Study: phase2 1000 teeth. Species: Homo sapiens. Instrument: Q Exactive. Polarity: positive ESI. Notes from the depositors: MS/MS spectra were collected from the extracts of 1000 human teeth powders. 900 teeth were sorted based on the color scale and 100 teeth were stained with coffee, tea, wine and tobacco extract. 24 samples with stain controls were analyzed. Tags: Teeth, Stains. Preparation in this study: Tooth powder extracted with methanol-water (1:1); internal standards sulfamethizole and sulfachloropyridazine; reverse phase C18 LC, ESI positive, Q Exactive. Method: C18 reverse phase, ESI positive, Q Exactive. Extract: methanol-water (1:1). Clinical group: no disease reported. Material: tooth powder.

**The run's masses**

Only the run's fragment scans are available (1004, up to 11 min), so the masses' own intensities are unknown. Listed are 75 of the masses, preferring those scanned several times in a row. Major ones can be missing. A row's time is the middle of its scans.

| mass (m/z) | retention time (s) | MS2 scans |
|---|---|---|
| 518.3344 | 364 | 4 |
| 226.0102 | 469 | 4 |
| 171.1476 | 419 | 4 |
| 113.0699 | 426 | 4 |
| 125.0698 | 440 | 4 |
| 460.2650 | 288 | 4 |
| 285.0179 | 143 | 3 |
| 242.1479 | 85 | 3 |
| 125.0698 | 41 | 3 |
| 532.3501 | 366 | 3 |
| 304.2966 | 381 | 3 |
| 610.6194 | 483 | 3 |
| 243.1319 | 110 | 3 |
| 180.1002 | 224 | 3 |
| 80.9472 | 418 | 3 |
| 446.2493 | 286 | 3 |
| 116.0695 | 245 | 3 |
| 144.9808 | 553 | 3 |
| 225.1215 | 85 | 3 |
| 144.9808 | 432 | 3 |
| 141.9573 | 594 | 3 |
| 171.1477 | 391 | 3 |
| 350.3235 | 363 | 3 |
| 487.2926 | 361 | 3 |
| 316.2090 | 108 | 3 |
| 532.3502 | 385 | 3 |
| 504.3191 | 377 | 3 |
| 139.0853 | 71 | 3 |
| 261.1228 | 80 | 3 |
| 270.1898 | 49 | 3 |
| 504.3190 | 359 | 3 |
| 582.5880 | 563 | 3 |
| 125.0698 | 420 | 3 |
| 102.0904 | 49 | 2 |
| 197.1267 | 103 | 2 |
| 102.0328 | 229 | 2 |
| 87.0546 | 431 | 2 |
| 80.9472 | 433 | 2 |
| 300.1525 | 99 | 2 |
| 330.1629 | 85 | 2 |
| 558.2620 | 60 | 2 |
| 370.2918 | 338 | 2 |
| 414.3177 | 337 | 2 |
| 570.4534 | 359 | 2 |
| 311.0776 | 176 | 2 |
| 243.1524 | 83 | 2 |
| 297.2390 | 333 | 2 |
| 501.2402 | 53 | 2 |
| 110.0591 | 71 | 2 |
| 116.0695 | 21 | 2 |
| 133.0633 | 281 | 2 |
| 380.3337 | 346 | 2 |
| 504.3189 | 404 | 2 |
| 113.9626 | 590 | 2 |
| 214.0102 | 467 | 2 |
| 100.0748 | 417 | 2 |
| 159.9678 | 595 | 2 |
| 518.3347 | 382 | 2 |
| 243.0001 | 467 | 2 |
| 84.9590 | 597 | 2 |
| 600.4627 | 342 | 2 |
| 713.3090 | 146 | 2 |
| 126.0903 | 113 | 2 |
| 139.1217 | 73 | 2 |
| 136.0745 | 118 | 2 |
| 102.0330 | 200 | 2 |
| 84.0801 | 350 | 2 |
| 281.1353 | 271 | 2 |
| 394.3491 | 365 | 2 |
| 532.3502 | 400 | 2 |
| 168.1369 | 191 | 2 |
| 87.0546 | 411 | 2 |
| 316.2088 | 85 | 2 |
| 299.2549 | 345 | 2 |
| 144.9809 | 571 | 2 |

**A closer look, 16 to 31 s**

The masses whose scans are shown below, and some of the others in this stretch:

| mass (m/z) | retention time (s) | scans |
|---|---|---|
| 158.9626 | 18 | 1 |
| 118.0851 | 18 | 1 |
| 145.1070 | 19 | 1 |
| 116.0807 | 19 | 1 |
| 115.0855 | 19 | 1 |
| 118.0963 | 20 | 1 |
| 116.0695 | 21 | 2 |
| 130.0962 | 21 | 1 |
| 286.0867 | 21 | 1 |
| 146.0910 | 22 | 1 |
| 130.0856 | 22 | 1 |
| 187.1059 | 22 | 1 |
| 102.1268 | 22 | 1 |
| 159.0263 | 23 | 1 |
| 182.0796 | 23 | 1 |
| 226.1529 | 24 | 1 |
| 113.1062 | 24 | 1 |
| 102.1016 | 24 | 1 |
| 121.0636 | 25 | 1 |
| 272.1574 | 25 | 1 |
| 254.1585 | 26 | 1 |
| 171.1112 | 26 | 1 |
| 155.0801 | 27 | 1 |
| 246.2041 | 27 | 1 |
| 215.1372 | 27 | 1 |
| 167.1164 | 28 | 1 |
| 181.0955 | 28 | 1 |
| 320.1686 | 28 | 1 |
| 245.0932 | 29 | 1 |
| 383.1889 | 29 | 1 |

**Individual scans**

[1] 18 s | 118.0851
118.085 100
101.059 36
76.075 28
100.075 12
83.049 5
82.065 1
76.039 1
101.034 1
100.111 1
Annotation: The ion is C5H12NO2+.
Peaks:
118.085: C5H12NO2+ precursor
101.059: C5H9O2+ loss of NH3
100.075: C5H10NO+ loss of H2O
83.049: C5H7O+ loss of H2O + NH3
82.065: C5H8N+ loss of 2 H2O
76.075: C3H10NO+ loss of C2H2O

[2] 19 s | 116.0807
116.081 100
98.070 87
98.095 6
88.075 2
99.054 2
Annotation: C4H10N3O+; most likely C4H9N3O as [M+H]+. No structure assigned.
Peaks:
116.081: C4H10N3O+ precursor
98.070: C4H8N3+ loss of H2O

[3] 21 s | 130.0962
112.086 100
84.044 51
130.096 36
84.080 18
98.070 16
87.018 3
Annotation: The ion is C5H12N3O+.
Ranked candidates for C5H11N3O [M+H]+:
2-hydroxypyrrolidine-1-carboximidamide, N=C(N)N1CCCC1O: 6%
4-guanidinobutanal, N=C(N)NCCCC=O: 5%
not listed: 89%
Peaks:
130.096: C5H12N3O+ precursor
112.086: C5H10N3+ loss of H2O
98.070: C4H8N3+ loss of CH4O
84.044: C4H6NO+ loss of CH6N2

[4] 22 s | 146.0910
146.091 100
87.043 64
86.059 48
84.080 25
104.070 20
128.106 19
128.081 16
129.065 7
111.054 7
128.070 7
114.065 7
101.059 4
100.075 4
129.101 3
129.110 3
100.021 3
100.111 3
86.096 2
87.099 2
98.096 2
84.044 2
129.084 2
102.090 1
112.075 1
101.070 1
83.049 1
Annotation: C5H12N3O2+; most likely C5H11N3O2 as [M+H]+. No structure assigned.
Ranked candidates for C5H11N3O2 [M+H]+:
4-guanidinobutanoic acid, NC(N)=NCCCC(=O)O: 49%
4-(hydrazinylmethylideneamino)butanoic acid, NN=CNCCCC(=O)O: 8%
not listed: 43%
Peaks:
146.091: C5H12N3O2+ precursor
129.065: C5H9N2O2+ loss of NH3
128.081: C5H10N3O+ loss of H2O
114.065: C4H8N3O+ loss of CH4O
111.054: C5H7N2O+ loss of H2O + NH3
104.070: C4H10NO2+ loss of CH2N2
87.043: C4H7O2+ loss of CH5N3
86.059: C4H8NO+ loss of CH4N2O

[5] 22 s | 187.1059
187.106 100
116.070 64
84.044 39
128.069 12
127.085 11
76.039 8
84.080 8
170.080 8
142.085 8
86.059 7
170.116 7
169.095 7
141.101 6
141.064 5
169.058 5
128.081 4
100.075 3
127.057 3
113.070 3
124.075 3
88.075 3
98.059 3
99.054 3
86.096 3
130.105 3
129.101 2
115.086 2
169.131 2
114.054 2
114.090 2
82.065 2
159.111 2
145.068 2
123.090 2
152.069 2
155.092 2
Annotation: C8H15N2O3+; most likely C8H14N2O3 as [M+H]+. No structure assigned.
Peaks:
187.106: C8H15N2O3+ precursor
170.080: C8H12NO3+ loss of NH3
142.085: C7H12NO2+ loss of CH3NO
141.101: C7H13N2O+ loss of CH2O2
141.064: C6H9N2O2+ loss of C2H6O
128.069: C6H10NO2+ loss of C2H5NO
127.085: C6H11N2O+ loss of C2H4O2
124.075: C7H10NO+ loss of CH5NO2
116.070: C5H10NO2+ loss of C3H5NO
113.070: C5H9N2O+ loss of C3H6O2
100.075: C5H10NO+ loss of C3H5NO2
99.054: C4H7N2O+ loss of C4H8O2
98.059: C5H8NO+ loss of C3H7NO2
88.075: C4H10NO+ loss of C4H5NO2
86.096: C5H12N+
86.059: C4H8NO+
84.080: C5H10N+
84.044: C4H6NO+
76.039: C2H6NO2+

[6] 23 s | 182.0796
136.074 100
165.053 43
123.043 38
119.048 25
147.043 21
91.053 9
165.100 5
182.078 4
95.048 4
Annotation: [M+H]+ of Tyrosine (C9H11NO3); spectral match. NC(Cc1ccc(O)cc1)C(=O)O.
Peaks:
182.078: C9H12NO3+ precursor
165.053: C9H9O3+ loss of NH3
147.043: C9H7O2+ loss of H2O + NH3
136.074: C8H10NO+ loss of CH2O2
123.043: C7H7O2+ loss of C2H5NO
119.048: C8H7O+ loss of CH5NO2
95.048: C6H7O+ loss of C3H5NO2
91.053: C7H7+ loss of C2H5NO3

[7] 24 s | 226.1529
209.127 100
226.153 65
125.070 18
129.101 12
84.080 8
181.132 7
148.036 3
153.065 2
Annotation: C11H20N3O2+; most likely C11H19N3O2 as [M+H]+. No structure assigned.
Ranked candidates for C11H19N3O2 [M+H]+:
NCCCCC1NC(=O)C2CCCN2C1=O: 40%
not listed: 60%
Peaks:
226.153: C11H20N3O2+ precursor
209.127: C11H17N2O2+ loss of NH3
181.132: C10H17N2O+ loss of CH3NO
129.101: C6H13N2O+ loss of C5H7NO
125.070: C6H9N2O+
84.080: C5H10N+

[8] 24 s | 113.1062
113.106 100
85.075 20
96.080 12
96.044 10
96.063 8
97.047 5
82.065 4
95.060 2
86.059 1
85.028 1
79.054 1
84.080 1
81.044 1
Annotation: C6H13N2+; most likely C6H12N2 as [M+H]+. No structure assigned.
Peaks:
113.106: C6H13N2+ precursor
96.080: C6H10N+ loss of NH3
85.075: C4H9N2+ loss of C2H4
82.065: C5H8N+ loss of CH5N

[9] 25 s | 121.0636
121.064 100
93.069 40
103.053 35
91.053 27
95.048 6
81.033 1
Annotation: The ion is C8H9O+.
Peaks:
121.064: C8H9O+ precursor
103.053: C8H7+ loss of H2O
95.048: C6H7O+ loss of C2H2
93.069: C7H9+ loss of CO
91.053: C7H7+ loss of CH2O

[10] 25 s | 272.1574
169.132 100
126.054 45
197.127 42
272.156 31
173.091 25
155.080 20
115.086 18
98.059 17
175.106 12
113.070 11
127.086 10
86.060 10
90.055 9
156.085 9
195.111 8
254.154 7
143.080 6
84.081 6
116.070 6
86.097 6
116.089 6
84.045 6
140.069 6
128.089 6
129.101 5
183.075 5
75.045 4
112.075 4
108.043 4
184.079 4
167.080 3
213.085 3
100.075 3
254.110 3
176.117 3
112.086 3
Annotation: Candidate ion formulas, none certain: C12H22N3O4+, score 0.09. Mass differences fit C2H5NO2 to 197.127. By mass alone: 173.091 C7H13N2O3+, 169.132 C9H17N2O+, 155.080 C7H11N2O2+, 143.080 C6H11N2O2+, 140.069 C7H10NO2+, 129.101 C6H13N2O+, 126.054 C6H8NO2+, 116.070 C5H10NO2+, 115.086 C5H11N2O+.

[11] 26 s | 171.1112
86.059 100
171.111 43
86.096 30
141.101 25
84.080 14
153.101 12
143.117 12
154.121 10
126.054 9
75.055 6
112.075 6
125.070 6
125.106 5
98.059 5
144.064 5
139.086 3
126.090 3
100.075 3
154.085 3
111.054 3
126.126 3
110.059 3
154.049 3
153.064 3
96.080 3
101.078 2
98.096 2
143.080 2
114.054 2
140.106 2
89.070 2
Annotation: The ion is C8H15N2O2+.
Peaks:
171.111: C8H15N2O2+ precursor
153.101: C8H13N2O+ loss of H2O
143.117: C7H15N2O+ loss of CO
141.101: C7H13N2O+ loss of CH2O
126.054: C6H8NO2+ loss of C2H7N
125.106: C7H13N2+ loss of CH2O2
125.070: C6H9N2O+ loss of C2H6O
112.075: C6H10NO+ loss of C2H5NO
98.059: C5H8NO+ loss of C3H7NO
86.096: C5H12N+ loss of C3H3NO2
86.059: C4H8NO+ loss of C4H7NO
84.080: C5H10N+ loss of C3H5NO2
75.055: C2H7N2O+ loss of C6H8O

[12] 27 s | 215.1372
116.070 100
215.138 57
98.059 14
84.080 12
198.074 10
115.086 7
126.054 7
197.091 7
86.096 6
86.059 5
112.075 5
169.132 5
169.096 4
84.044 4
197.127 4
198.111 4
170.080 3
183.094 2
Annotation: C10H19N2O3+; most likely C10H18N2O3 as [M+H]+. No structure assigned. Likely class: Carboxylic acids and derivatives.
Peaks:
215.138: C10H19N2O3+ precursor
169.132: C9H17N2O+ loss of CH2O2
169.096: C8H13N2O2+ loss of C2H6O
126.054: C6H8NO2+ loss of C4H11NO
116.070: C5H10NO2+ loss of C5H9NO
115.086: C5H11N2O+
112.075: C6H10NO+
98.059: C5H8NO+
86.096: C5H12N+
86.059: C4H8NO+
84.080: C5H10N+
84.044: C4H6NO+

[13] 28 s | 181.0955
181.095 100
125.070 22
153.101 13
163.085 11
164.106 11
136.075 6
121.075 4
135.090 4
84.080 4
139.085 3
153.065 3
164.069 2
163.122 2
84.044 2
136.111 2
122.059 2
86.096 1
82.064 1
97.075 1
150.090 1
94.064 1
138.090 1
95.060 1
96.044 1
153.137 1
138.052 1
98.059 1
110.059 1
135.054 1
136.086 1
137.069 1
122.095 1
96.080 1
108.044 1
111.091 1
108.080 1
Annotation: The ion is C9H13N2O2+.
Peaks:
181.095: C9H13N2O2+ precursor
164.069: C9H10NO2+ loss of NH3
163.085: C9H11N2O+ loss of H2O
153.101: C8H13N2O+ loss of CO
153.065: C7H9N2O2+ loss of C2H4
139.085: C7H11N2O+ loss of C2H2O
138.090: C8H12NO+ loss of HNCO
136.075: C8H10NO+ loss of CH3NO
135.090: C8H11N2+ loss of CH2O2
125.070: C6H9N2O+ loss of C3H4O
122.059: C7H8NO+ loss of C2H5NO
121.075: C7H9N2+ loss of C2H4O2
110.059: C6H8NO+ loss of C3H5NO
98.059: C5H8NO+ loss of C4H5NO
97.075: C5H9N2+ loss of C4H4O2
96.044: C5H6NO+ loss of C4H7NO
95.060: C5H7N2+ loss of C4H6O2
94.064: C6H8N+ loss of C3H5NO2
84.080: C5H10N+ loss of C4H3NO2
84.044: C4H6NO+ loss of C5H7NO
82.064: C5H8N+ loss of C4H5NO2

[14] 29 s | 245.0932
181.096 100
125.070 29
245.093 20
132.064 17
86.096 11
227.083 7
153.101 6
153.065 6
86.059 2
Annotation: C10H17N2O3S+; most likely C10H16N2O3S as [M+H]+. No structure assigned. Likely class: Carboxylic acids and derivatives.
Ranked candidates for C10H16N2O3S [M+H]+:
Cyclo(L-Pro-OMet), C[S+]([O-])CCC1NC(=O)C2CCCN2C1=O: 50%
not listed: 50%
Peaks:
245.093: C10H17N2O3S+ precursor
227.083: C10H15N2O2S+ loss of H2O
181.096: C9H13N2O2+ loss of CH4OS
153.101: C8H13N2O+ loss of C2H4O2S
153.065: C7H9N2O2+ loss of C3H8OS
132.064: C5H10NO3+
125.070: C6H9N2O+
86.096: C5H12N+

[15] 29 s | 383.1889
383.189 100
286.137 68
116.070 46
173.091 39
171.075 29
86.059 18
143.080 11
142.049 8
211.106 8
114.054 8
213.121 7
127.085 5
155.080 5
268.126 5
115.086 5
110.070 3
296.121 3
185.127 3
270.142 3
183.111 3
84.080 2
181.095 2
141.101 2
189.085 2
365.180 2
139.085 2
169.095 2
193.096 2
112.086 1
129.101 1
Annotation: C17H27N4O6+; most likely C17H26N4O6 as [M+H]+. No structure assigned.
Ranked candidates for C17H26N4O6 [M+H]+:
O=C(O)C1CCCN1C(=O)CNC(=O)C1CC(O)CN1C(=O)C1CCCN1 (in silico): 22%
not listed: 78%
Peaks:
383.189: C17H27N4O6+ precursor
296.121: C13H18N3O5+ loss of C4H9NO
286.137: C12H20N3O5+ loss of C5H7NO
270.142: C12H20N3O4+
268.126: C12H18N3O4+
213.121: C10H17N2O3+
211.106: C10H15N2O3+
185.127: C9H17N2O2+
183.111: C9H15N2O2+
173.091: C7H13N2O3+
171.075: C7H11N2O3+
155.080: C7H11N2O2+
143.080: C6H11N2O2+
142.049: C6H8NO3+
127.085: C6H11N2O+
116.070: C5H10NO2+
115.086: C5H11N2O+
114.054: C5H8NO2+
110.070: C5H8N3+
86.059: C4H8NO+

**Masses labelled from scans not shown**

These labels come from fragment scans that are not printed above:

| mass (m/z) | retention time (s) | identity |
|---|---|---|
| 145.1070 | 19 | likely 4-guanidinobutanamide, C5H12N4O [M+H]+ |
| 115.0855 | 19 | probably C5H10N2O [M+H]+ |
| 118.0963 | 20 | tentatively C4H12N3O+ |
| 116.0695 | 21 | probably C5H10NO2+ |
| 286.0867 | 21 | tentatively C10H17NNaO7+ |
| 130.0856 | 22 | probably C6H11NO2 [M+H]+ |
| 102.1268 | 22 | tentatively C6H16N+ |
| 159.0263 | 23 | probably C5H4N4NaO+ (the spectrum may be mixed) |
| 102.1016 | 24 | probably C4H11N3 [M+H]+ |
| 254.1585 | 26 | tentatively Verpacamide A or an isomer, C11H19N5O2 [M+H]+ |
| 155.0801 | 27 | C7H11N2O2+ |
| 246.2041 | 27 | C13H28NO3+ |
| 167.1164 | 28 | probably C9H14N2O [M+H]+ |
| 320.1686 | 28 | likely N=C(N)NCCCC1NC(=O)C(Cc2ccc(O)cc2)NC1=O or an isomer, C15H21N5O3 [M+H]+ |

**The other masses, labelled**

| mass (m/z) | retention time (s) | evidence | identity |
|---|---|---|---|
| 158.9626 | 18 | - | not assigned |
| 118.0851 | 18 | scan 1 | C5H12NO2+ |
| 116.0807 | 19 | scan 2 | probably C4H9N3O [M+H]+ |
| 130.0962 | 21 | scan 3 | C5H12N3O+ |
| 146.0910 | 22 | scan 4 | probably C5H11N3O2 [M+H]+ |
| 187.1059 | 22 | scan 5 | probably C8H14N2O3 [M+H]+ |
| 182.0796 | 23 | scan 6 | putatively Tyrosine, C9H11NO3 [M+H]+ |
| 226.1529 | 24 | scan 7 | probably C11H19N3O2 [M+H]+ |
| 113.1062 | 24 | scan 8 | probably C6H12N2 [M+H]+ |
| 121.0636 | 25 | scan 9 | C8H9O+ |
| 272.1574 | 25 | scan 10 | not assigned |
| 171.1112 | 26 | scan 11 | C8H15N2O2+ |
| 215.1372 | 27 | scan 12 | probably C10H18N2O3 [M+H]+ |
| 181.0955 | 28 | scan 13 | C9H13N2O2+ |
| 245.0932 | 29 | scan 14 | probably C10H16N2O3S [M+H]+ |
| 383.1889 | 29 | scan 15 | probably C17H26N4O6 [M+H]+ |